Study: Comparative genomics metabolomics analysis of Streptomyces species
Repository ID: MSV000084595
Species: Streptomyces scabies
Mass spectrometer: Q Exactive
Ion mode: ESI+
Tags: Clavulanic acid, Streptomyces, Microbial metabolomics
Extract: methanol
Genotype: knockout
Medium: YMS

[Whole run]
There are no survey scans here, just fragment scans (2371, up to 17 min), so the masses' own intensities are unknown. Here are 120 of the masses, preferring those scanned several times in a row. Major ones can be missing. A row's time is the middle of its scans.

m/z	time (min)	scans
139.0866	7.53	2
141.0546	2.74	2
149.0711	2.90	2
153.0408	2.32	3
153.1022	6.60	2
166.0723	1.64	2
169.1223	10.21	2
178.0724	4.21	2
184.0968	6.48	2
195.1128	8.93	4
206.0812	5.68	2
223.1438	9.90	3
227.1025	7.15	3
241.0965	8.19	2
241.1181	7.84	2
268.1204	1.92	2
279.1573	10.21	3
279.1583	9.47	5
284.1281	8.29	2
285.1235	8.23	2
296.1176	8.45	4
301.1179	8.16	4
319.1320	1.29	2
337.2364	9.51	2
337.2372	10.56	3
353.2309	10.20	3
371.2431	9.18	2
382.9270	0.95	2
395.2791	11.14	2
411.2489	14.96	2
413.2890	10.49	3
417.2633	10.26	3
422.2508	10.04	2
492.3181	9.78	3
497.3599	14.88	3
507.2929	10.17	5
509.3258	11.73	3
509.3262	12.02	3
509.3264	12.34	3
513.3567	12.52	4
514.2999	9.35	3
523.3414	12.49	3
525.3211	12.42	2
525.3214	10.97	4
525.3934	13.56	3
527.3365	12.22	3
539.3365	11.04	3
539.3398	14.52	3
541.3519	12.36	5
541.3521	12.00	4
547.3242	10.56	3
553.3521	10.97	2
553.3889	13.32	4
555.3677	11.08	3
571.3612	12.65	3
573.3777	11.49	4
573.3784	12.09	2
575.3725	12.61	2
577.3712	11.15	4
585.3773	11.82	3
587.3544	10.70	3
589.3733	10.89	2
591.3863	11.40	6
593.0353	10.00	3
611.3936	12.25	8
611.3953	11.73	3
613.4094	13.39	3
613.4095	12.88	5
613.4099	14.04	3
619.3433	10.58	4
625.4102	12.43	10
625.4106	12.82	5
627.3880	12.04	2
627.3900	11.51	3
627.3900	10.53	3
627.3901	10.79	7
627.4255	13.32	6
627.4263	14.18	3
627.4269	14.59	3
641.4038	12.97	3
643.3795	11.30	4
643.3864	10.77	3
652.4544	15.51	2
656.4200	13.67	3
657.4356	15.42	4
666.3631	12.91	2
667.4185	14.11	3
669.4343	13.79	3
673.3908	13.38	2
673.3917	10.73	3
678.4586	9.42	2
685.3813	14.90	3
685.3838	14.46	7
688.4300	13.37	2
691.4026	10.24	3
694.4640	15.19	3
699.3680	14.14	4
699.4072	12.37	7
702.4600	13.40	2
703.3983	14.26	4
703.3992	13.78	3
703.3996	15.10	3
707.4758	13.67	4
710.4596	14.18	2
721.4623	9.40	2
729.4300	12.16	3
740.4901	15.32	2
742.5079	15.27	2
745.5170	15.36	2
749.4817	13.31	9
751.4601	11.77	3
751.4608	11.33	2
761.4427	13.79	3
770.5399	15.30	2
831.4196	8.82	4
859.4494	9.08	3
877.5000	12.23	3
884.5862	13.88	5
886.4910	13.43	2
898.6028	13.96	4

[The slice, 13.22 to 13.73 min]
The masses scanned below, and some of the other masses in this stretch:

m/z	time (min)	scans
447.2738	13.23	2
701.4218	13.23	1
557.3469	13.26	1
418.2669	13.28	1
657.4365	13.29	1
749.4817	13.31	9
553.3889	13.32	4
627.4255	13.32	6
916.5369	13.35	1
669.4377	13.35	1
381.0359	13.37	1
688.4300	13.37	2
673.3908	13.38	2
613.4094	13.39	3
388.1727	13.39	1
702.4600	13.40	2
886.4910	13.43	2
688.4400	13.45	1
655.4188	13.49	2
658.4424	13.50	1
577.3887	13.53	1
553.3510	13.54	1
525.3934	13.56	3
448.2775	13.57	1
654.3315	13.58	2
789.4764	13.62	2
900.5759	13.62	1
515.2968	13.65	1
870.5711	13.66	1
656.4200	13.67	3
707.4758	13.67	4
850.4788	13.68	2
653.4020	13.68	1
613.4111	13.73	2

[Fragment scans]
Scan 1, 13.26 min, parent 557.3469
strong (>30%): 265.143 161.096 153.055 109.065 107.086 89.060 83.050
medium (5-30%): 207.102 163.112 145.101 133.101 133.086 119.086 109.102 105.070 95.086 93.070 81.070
Ion formula C33H49O7+; adduct and structure open. A better scan would help confirm this. Estimated probability 0.96.
Peak formulas, by exact mass:
- 81.070: C6H9+
- 83.050: C5H7O+
- 93.070: C7H9+
- 95.086: C7H11+
- 105.070: C8H9+
- 107.086: C8H11+
- 109.065: C7H9O+
- 109.102: C8H13+
- 119.086: C9H11+
- 133.101: C10H13+
- 145.101: C11H13+
- 153.055: C8H9O3+
- 161.096: C11H13O+
- 163.112: C11H15O+
- 207.102: C12H15O3+
- 265.143: C15H21O4+

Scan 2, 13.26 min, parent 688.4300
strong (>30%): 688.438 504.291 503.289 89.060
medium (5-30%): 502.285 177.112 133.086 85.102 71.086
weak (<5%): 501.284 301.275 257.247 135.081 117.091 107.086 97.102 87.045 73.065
Small ions: 135.081 C9H11O+, 133.086 C6H13O3+, 117.091 C6H13O2+, 107.086 C8H11+, 89.060 C4H9O2+, 87.045 C4H7O2+, 85.102 C6H13+. Often a marker: 133.086 (polyethylene glycol unit), 89.060 (polyethylene glycol unit); isomers are possible. No confident formula. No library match.

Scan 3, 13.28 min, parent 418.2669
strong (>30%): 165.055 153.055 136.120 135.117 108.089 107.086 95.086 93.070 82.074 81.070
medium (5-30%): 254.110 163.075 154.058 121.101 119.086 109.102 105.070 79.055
Small ions: 153.055 C8H9O3+, 135.117 C10H15+, 121.101 C9H13+, 119.086 C9H11+, 109.102 C8H13+, 107.086 C8H11+, 105.070 C8H9+, 95.086 C7H11+, 93.070 C7H9+, 81.070 C6H9+. No confident formula. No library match.

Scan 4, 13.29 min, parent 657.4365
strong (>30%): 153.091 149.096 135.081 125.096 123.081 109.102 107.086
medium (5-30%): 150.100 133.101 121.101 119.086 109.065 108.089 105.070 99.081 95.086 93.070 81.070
[M+H]+ of C39H60O8; a weak lead is C=CC=CCCC1OC2CCC3(C)OC4C(O)CC5(C)OC(CCC=C(C)C(C)=CC=O)C(C)CC5OC4CC3OC2CCC1(C)O or something close to it. Estimated probability 0.51.
Possible structures for C39H60O8 [M+H]+ (probability):
- C=CC=CCCC1OC2CCC3(C)OC4C(O)CC5(C)OC(CCC=C(C)C(C)=CC=O)C(C)CC5OC4CC3OC2CCC1(C)O: 0.17
- C=CC=CCCC1CC(C)(O)CC2OC3CC4OC5CC(C)C(CCC=C(C)C(C)=CC=O)OC5(C)CC(O)C4OC3(C)CCC2O1: 0.10
- something else: 0.73
Peak formulas, by exact mass:
- 81.070: C6H9+
- 93.070: C7H9+
- 95.086: C7H11+
- 99.081: C6H11O+
- 105.070: C8H9+
- 107.086: C8H11+
- 109.065: C7H9O+
- 109.102: C8H13+
- 119.086: C9H11+
- 121.101: C9H13+
- 123.081: C8H11O+
- 125.096: C8H13O+
- 133.101: C10H13+
- 135.081: C9H11O+
- 149.096: C10H13O+
- 153.091: C9H13O2+

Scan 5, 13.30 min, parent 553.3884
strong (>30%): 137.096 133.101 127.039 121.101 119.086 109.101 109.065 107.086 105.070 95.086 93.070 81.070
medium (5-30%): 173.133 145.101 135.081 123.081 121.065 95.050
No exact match. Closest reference: Cucurbitacin IIb, CC(C)(O)CCC(=O)C(C)(O)C1C(O)CC2(C)C3CC=C4C(CC(O)C(O)C4(C)C)C3(C)C(=O)CC12C ([M+H-2H2O]+ 485.3262), shifted by +68.0626 (+C5H8). That gives C35H53O5+. The scaffold is a hypothesis.
Peak formulas, by exact mass:
- 81.070: C6H9+
- 93.070: C7H9+
- 95.050: C6H7O+
- 95.086: C7H11+
- 105.070: C8H9+
- 107.086: C8H11+
- 109.065: C7H9O+
- 109.101: C8H13+
- 119.086: C9H11+
- 121.065: C8H9O+
- 121.101: C9H13+
- 123.081: C8H11O+
- 133.101: C10H13+
- 135.081: C9H11O+
- 137.096: C9H13O+
- 145.101: C11H13+
- 173.133: C13H17+

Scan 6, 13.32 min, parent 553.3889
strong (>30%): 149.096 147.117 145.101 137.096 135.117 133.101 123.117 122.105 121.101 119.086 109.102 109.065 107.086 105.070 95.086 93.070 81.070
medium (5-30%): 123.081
Ion formula probably C35H53O5+. Estimated probability 0.82.
Peak formulas, by exact mass:
- 81.070: C6H9+
- 93.070: C7H9+
- 95.086: C7H11+
- 105.070: C8H9+
- 107.086: C8H11+
- 109.065: C7H9O+
- 109.102: C8H13+
- 119.086: C9H11+
- 121.101: C9H13+
- 123.081: C8H11O+
- 123.117: C9H15+
- 133.101: C10H13+
- 135.117: C10H15+
- 137.096: C9H13O+
- 145.101: C11H13+
- 147.117: C11H15+
- 149.096: C10H13O+

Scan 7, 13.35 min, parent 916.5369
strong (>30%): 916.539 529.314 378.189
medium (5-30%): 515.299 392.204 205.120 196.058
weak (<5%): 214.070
Ion formula probably C48H79NNaO14+. Estimated probability 0.65.
Peak formulas, by exact mass:
- 196.058: C7H11NNaO4+
- 205.120: C11H18NaO2+
- 378.189: C18H29NNaO6+
- 392.204: C19H31NNaO6+
- 515.299: C28H44NaO7+
- 529.314: C29H46NaO7+
- 916.539: precursor

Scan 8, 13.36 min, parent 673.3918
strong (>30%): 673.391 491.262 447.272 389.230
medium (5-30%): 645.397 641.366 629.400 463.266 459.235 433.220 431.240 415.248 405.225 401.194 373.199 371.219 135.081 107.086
Precursor loses CO to 645.397, CH4O to 641.366. Small ions: 135.081 C9H11O+, 107.086 C8H11+. Formula candidates: C36H58NaO10+ 0.27. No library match.

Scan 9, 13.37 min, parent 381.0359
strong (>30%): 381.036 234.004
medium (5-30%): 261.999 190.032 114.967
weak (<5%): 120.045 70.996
Ion formula probably C19H13N2O3S2+. Estimated probability 0.67.
Peak formulas, by exact mass:
- 114.967: C4H3S2+
- 190.032: C10H8NOS+
- 234.004: C11H8NOS2+
- 261.999: C12H8NO2S2+
- 381.036: precursor

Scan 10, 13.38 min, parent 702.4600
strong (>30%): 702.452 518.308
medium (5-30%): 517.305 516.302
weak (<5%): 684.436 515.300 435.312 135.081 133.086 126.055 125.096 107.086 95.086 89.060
Small ions: 133.086 C6H13O3+, 126.055 C6H8NO2+, 125.096 C8H13O+, 89.060 C4H9O2+. No confident formula. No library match.

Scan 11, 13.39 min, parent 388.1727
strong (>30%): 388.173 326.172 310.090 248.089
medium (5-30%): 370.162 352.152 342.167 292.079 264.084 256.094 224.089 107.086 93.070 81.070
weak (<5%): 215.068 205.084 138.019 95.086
C19H27NNaO6+; most likely C19H27NO6 as [M+Na]+. No structure assigned. Estimated probability 0.95.
Possible structures for C19H27NO6 [M+Na]+ (probability):
- Harzianic acid, CCCC=CC=CC(O)=C1C(=O)C(CC(O)(C(=O)O)C(C)C)N(C)C1=O: 0.44
- CCCC=CC=CC(O)=C1C(=O)NC(CC(O)(C(=O)O)C(C)CC)C1=O (in silico): 0.03
- something else: 0.53
Peak formulas, by exact mass:
- 81.070: C6H9+
- 93.070: C7H9+
- 95.086: C7H11+
- 107.086: C8H11+
- 138.019: C6H4NO3+
- 205.084: C10H14NaO3+
- 215.068: C11H12NaO3+
- 224.089: C9H15NNaO4+
- 248.089: C11H15NNaO4+
- 256.094: C13H15NNaO3+
- 264.084: C11H15NNaO5+
- 292.079: C12H15NNaO6+ (loss of C7H12)
- 326.172: C18H25NNaO3+ (loss of CH2O3)
- 370.162: C19H25NNaO5+ (loss of H2O)
- 388.173: precursor

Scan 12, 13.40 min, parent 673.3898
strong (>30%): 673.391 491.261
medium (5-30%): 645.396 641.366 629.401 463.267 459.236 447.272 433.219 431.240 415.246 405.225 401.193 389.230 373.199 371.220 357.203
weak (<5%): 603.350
Precursor loses CO to 645.396, CO2 to 629.401. No confident formula. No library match.

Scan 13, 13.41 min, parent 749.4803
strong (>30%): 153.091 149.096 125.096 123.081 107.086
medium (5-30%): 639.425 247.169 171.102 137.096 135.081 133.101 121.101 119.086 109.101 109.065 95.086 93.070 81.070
Ion formula C42H69O11+; adduct and structure open. Estimated probability 0.96.
Peak formulas, by exact mass:
- 81.070: C6H9+
- 93.070: C7H9+
- 95.086: C7H11+
- 107.086: C8H11+
- 109.065: C7H9O+
- 109.101: C8H13+
- 119.086: C9H11+
- 121.101: C9H13+
- 123.081: C8H11O+
- 125.096: C8H13O+
- 133.101: C10H13+
- 135.081: C9H11O+
- 137.096: C9H13O+
- 149.096: C10H13O+
- 153.091: C9H13O2+
- 171.102: C9H15O3+
- 247.169: C16H23O2+

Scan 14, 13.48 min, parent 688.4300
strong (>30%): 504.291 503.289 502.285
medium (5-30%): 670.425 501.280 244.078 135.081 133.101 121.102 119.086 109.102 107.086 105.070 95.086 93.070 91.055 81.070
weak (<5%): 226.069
Small ions: 135.081 C9H11O+, 133.101 C10H13+, 121.102 C9H13+, 119.086 C9H11+, 109.102 C8H13+, 107.086 C8H11+, 105.070 C8H9+, 95.086 C7H11+, 93.070 C7H9+, 81.070 C6H9+. No confident formula. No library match.

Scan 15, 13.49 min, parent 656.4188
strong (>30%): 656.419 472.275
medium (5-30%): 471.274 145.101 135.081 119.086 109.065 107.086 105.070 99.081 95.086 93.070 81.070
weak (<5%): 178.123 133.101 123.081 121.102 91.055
Small ions: 145.101 C11H13+, 135.081 C9H11O+, 133.101 C10H13+, 123.081 C8H11O+, 121.102 C9H13+, 119.086 C9H11+, 109.065 C7H9O+, 107.086 C8H11+, 105.070 C8H9+, 99.081 C6H11O+, 95.086 C7H11+, 93.070 C7H9+, 91.055 C7H7+, 81.070 C6H9+. No confident formula. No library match.

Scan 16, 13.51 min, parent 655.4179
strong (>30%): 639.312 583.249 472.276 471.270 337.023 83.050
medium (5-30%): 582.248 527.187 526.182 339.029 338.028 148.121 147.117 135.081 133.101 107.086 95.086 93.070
Ion formula probably C37H60NaO8+. A better scan would help confirm this.

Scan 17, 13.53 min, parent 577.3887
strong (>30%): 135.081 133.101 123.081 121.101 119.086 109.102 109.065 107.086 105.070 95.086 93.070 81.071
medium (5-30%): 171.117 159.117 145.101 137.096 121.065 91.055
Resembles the [M+H]+ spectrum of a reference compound (CC(C(O)C=CC(C)(C)O)C1CCC2(C)C3C(=O)C=C4C(CCC(O)C4(C)C)C3(C)CCC12C, m/z 473.3625); the precursor differs by +C7H4O. Likely C37H52O5, observed as [M+H]+. The link is tentative.
Peak formulas, by exact mass:
- 81.071: C6H9+
- 91.055: C7H7+
- 93.070: C7H9+
- 95.086: C7H11+
- 105.070: C8H9+
- 107.086: C8H11+
- 109.065: C7H9O+
- 109.102: C8H13+
- 119.086: C9H11+
- 121.065: C8H9O+
- 121.101: C9H13+
- 133.101: C10H13+
- 135.081: C9H11O+
- 145.101: C11H13+
- 159.117: C12H15+
- 171.117: C13H15+

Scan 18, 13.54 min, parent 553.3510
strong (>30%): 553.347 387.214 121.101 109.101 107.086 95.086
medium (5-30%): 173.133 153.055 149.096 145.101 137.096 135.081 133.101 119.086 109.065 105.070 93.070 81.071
Small ions: 173.133 C13H17+, 153.055 C8H9O3+, 149.096 C10H13O+, 145.101 C11H13+, 137.096 C9H13O+, 135.081 C9H11O+, 133.101 C10H13+, 121.101 C9H13+, 119.086 C9H11+, 109.101 C8H13+, 109.065 C7H9O+, 107.086 C8H11+, 105.070 C8H9+, 95.086 C7H11+, 93.070 C7H9+, 81.071 C6H9+. Formula candidates: C27H54O9P+ 0.27; C34H49O6+ 0.12. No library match.

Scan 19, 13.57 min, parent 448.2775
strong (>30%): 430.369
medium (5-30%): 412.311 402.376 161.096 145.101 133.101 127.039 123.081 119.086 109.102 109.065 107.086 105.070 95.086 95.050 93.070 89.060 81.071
Small ions: 145.101 C11H13+, 133.101 C10H13+, 127.039 C6H7O3+, 123.081 C8H11O+, 119.086 C9H11+, 109.102 C8H13+, 109.065 C7H9O+, 107.086 C8H11+, 105.070 C8H9+, 95.086 C7H11+, 95.050 C6H7O+, 93.070 C7H9+, 89.060 C4H9O2+. Often a marker: 89.060 (polyethylene glycol unit); isomers are possible. No confident formula. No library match.

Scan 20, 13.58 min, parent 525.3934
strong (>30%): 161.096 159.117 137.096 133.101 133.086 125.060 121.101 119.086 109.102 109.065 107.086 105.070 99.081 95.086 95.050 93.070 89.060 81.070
Ion formula C34H53O4+; adduct and structure open. Estimated probability 0.99.
Peak formulas, by exact mass:
- 81.070: C6H9+
- 93.070: C7H9+
- 95.050: C6H7O+
- 95.086: C7H11+
- 99.081: C6H11O+
- 105.070: C8H9+
- 107.086: C8H11+
- 109.065: C7H9O+
- 109.102: C8H13+
- 119.086: C9H11+
- 121.101: C9H13+
- 125.060: C7H9O2+
- 133.101: C10H13+
- 137.096: C9H13O+
- 159.117: C12H15+
- 161.096: C11H13O+

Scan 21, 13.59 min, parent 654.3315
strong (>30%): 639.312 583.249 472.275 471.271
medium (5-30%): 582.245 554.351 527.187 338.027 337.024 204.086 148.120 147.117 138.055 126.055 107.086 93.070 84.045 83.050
Ion formula probably C33H54NO8P2+. A better scan would help confirm this. Estimated probability 0.76.
Peak formulas, by exact mass:
- 83.050: C5H7O+
- 93.070: C7H9+
- 107.086: C8H11+
- 147.117: C11H15+
- 204.086: C8H14NO5+
- 337.024: C11H15O8P2+
- 338.027: C18H12O3P2+•
- 472.275: C24H44NO4P2+

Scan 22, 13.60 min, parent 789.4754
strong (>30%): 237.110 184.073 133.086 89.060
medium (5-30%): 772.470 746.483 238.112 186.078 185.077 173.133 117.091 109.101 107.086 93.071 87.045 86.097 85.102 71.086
Small ions: 173.133 C13H17+, 133.086 C6H13O3+, 117.091 C6H13O2+, 109.101 C8H13+, 107.086 C8H11+, 89.060 C4H9O2+, 86.097 C5H12N+, 85.102 C6H13+. Often a marker: 133.086 (polyethylene glycol unit), 89.060 (polyethylene glycol unit); isomers are possible. No confident formula. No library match.

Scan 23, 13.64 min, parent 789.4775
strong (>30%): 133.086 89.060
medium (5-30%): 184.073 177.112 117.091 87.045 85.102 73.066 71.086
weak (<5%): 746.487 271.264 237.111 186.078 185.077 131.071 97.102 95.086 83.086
Small ions: 133.086 C6H13O3+, 117.091 C6H13O2+, 89.060 C4H9O2+, 87.045 C4H7O2+, 85.102 C6H13+. Often a marker: 133.086 (polyethylene glycol unit), 89.060 (polyethylene glycol unit); isomers are possible. No confident formula. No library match.

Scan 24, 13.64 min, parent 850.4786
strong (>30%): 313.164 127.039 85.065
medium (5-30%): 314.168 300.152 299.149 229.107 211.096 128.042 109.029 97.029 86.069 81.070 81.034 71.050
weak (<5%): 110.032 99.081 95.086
C41H72NO17+; most likely C41H68O17 as [M+NH4]+. No structure assigned. Estimated probability 0.91. Likely class: Saccharolipids.
Possible structures for C41H68O17 [M+NH4]+ (probability):
- CC(C)CC(=O)OCC1OC(OC2(COC(=O)CC(C)C)OC(OC(=O)CC(C)C)C(OC(=O)CC(C)C)C2OC(=O)CC(C)C)C(OC(=O)CC(C)C)C(O)C1O: 0.08
- CC(C)CC(=O)OCC1(OC2OC(CO)C(OC(=O)CC(C)C)C(O)C2OC(=O)CC(C)C)OC(OC(=O)CC(C)C)C(OC(=O)CC(C)C)C1OC(=O)CC(C)C: 0.04
- CC(C)CC(=O)OCC1(OC2OC(CO)C(O)C(OC(=O)CC(C)C)C2OC(=O)CC(C)C)OC(OC(=O)CC(C)C)C(OC(=O)CC(C)C)C1OC(=O)CC(C)C: 0.03
- something else: 0.85
Peak formulas, by exact mass:
- 71.050: C4H7O+
- 81.034: C5H5O+
- 81.070: C6H9+
- 85.065: C5H9O+
- 95.086: C7H11+
- 97.029: C5H5O2+
- 109.029: C6H5O2+
- 127.039: C6H7O3+
- 211.096: C11H15O4+
- 229.107: C11H17O5+
- 299.149: C15H23O6+
- 313.164: C16H25O6+
- 314.168: C23H22O+•

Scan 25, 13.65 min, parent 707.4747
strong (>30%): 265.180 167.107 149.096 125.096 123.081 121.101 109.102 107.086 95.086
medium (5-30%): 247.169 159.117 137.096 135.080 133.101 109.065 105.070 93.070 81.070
Ion formula C40H67O10+; adduct and structure open. Estimated probability 0.93.
Peak formulas, by exact mass:
- 81.070: C6H9+
- 93.070: C7H9+
- 95.086: C7H11+
- 105.070: C8H9+
- 107.086: C8H11+
- 109.065: C7H9O+
- 109.102: C8H13+
- 121.101: C9H13+
- 123.081: C8H11O+
- 125.096: C8H13O+
- 133.101: C10H13+
- 135.080: C9H11O+
- 137.096: C9H13O+
- 149.096: C10H13O+
- 159.117: C12H15+
- 167.107: C10H15O2+
- 247.169: C16H23O2+
- 265.180: C16H25O3+

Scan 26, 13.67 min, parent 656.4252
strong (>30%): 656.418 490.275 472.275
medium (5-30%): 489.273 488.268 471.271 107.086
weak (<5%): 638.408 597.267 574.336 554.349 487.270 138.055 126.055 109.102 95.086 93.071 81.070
Small ions: 138.055 C7H8NO2+, 126.055 C6H8NO2+, 109.102 C8H13+, 107.086 C8H11+, 95.086 C7H11+, 81.070 C6H9+. No confident formula. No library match.

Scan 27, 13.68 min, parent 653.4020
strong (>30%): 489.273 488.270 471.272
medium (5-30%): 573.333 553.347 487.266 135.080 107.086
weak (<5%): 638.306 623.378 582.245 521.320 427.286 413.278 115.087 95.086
Small ions: 135.080 C9H11O+, 107.086 C8H11+. No confident formula. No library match.

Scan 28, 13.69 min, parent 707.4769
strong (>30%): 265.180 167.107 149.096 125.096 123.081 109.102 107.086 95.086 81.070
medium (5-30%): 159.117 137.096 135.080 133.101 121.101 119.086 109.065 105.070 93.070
Small ions: 159.117 C12H15+, 149.096 C10H13O+, 137.096 C9H13O+, 135.080 C9H11O+, 133.101 C10H13+, 125.096 C8H13O+, 123.081 C8H11O+, 121.101 C9H13+, 119.086 C9H11+, 109.102 C8H13+, 109.065 C7H9O+, 107.086 C8H11+, 105.070 C8H9+, 95.086 C7H11+, 93.070 C7H9+, 81.070 C6H9+. No confident formula. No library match.

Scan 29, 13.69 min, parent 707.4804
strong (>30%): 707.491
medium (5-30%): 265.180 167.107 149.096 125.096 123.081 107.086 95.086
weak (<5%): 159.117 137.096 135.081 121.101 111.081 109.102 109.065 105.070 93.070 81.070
Small ions: 159.117 C12H15+, 149.096 C10H13O+, 137.096 C9H13O+, 135.081 C9H11O+, 125.096 C8H13O+, 123.081 C8H11O+, 121.101 C9H13+, 111.081 C7H11O+, 109.102 C8H13+, 109.065 C7H9O+, 107.086 C8H11+, 105.070 C8H9+, 95.086 C7H11+, 93.070 C7H9+, 81.070 C6H9+. Formula candidates: C44H68O5P+ 0.11. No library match.

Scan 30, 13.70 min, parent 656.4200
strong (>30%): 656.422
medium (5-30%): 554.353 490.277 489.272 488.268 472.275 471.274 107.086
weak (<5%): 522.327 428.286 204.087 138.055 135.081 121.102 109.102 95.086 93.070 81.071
Small ions: 138.055 C7H8NO2+, 135.081 C9H11O+, 121.102 C9H13+, 109.102 C8H13+, 107.086 C8H11+, 95.086 C7H11+, 93.070 C7H9+. No confident formula. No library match.

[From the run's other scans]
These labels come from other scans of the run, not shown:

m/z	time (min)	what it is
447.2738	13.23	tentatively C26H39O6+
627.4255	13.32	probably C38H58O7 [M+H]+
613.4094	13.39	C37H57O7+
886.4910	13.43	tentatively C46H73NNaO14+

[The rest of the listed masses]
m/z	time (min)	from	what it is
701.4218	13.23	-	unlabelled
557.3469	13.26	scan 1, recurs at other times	probably C33H49O7+ (perhaps background, or a peak's tail)
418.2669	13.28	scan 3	unlabelled
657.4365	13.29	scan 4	tentatively C=CC=CCCC1OC2CCC3(C)OC4C(O)CC5(C)OC(CCC=C(C)C(C)=CC=O)C(C)CC5OC4CC3OC2CCC1(C)O or an isomer, C39H60O8 [M+H]+
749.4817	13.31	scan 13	C42H69O11+
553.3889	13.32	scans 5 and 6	C35H53O5+
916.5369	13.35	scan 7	tentatively C48H79NNaO14+
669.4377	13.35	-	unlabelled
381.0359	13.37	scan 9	tentatively C19H13N2O3S2+
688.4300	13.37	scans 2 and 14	unlabelled
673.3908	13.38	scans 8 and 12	unlabelled
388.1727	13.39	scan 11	probably C19H27NO6 [M+Na]+
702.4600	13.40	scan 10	unlabelled
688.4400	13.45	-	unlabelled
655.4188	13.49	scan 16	tentatively C37H60NaO8+, in a PEG-type series, so probably a contaminant
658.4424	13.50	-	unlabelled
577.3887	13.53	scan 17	probably C37H52O5 [M+H]+
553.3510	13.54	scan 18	unlabelled
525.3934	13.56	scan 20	C34H53O4+
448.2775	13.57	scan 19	unlabelled
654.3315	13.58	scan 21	tentatively C33H54NO8P2+
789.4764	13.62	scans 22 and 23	unlabelled
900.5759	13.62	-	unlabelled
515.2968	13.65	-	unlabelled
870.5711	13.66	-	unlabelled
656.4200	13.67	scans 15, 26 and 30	unlabelled
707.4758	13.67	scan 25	C40H67O10+
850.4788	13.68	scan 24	probably C41H68O17 [M+NH4]+
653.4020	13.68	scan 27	unlabelled
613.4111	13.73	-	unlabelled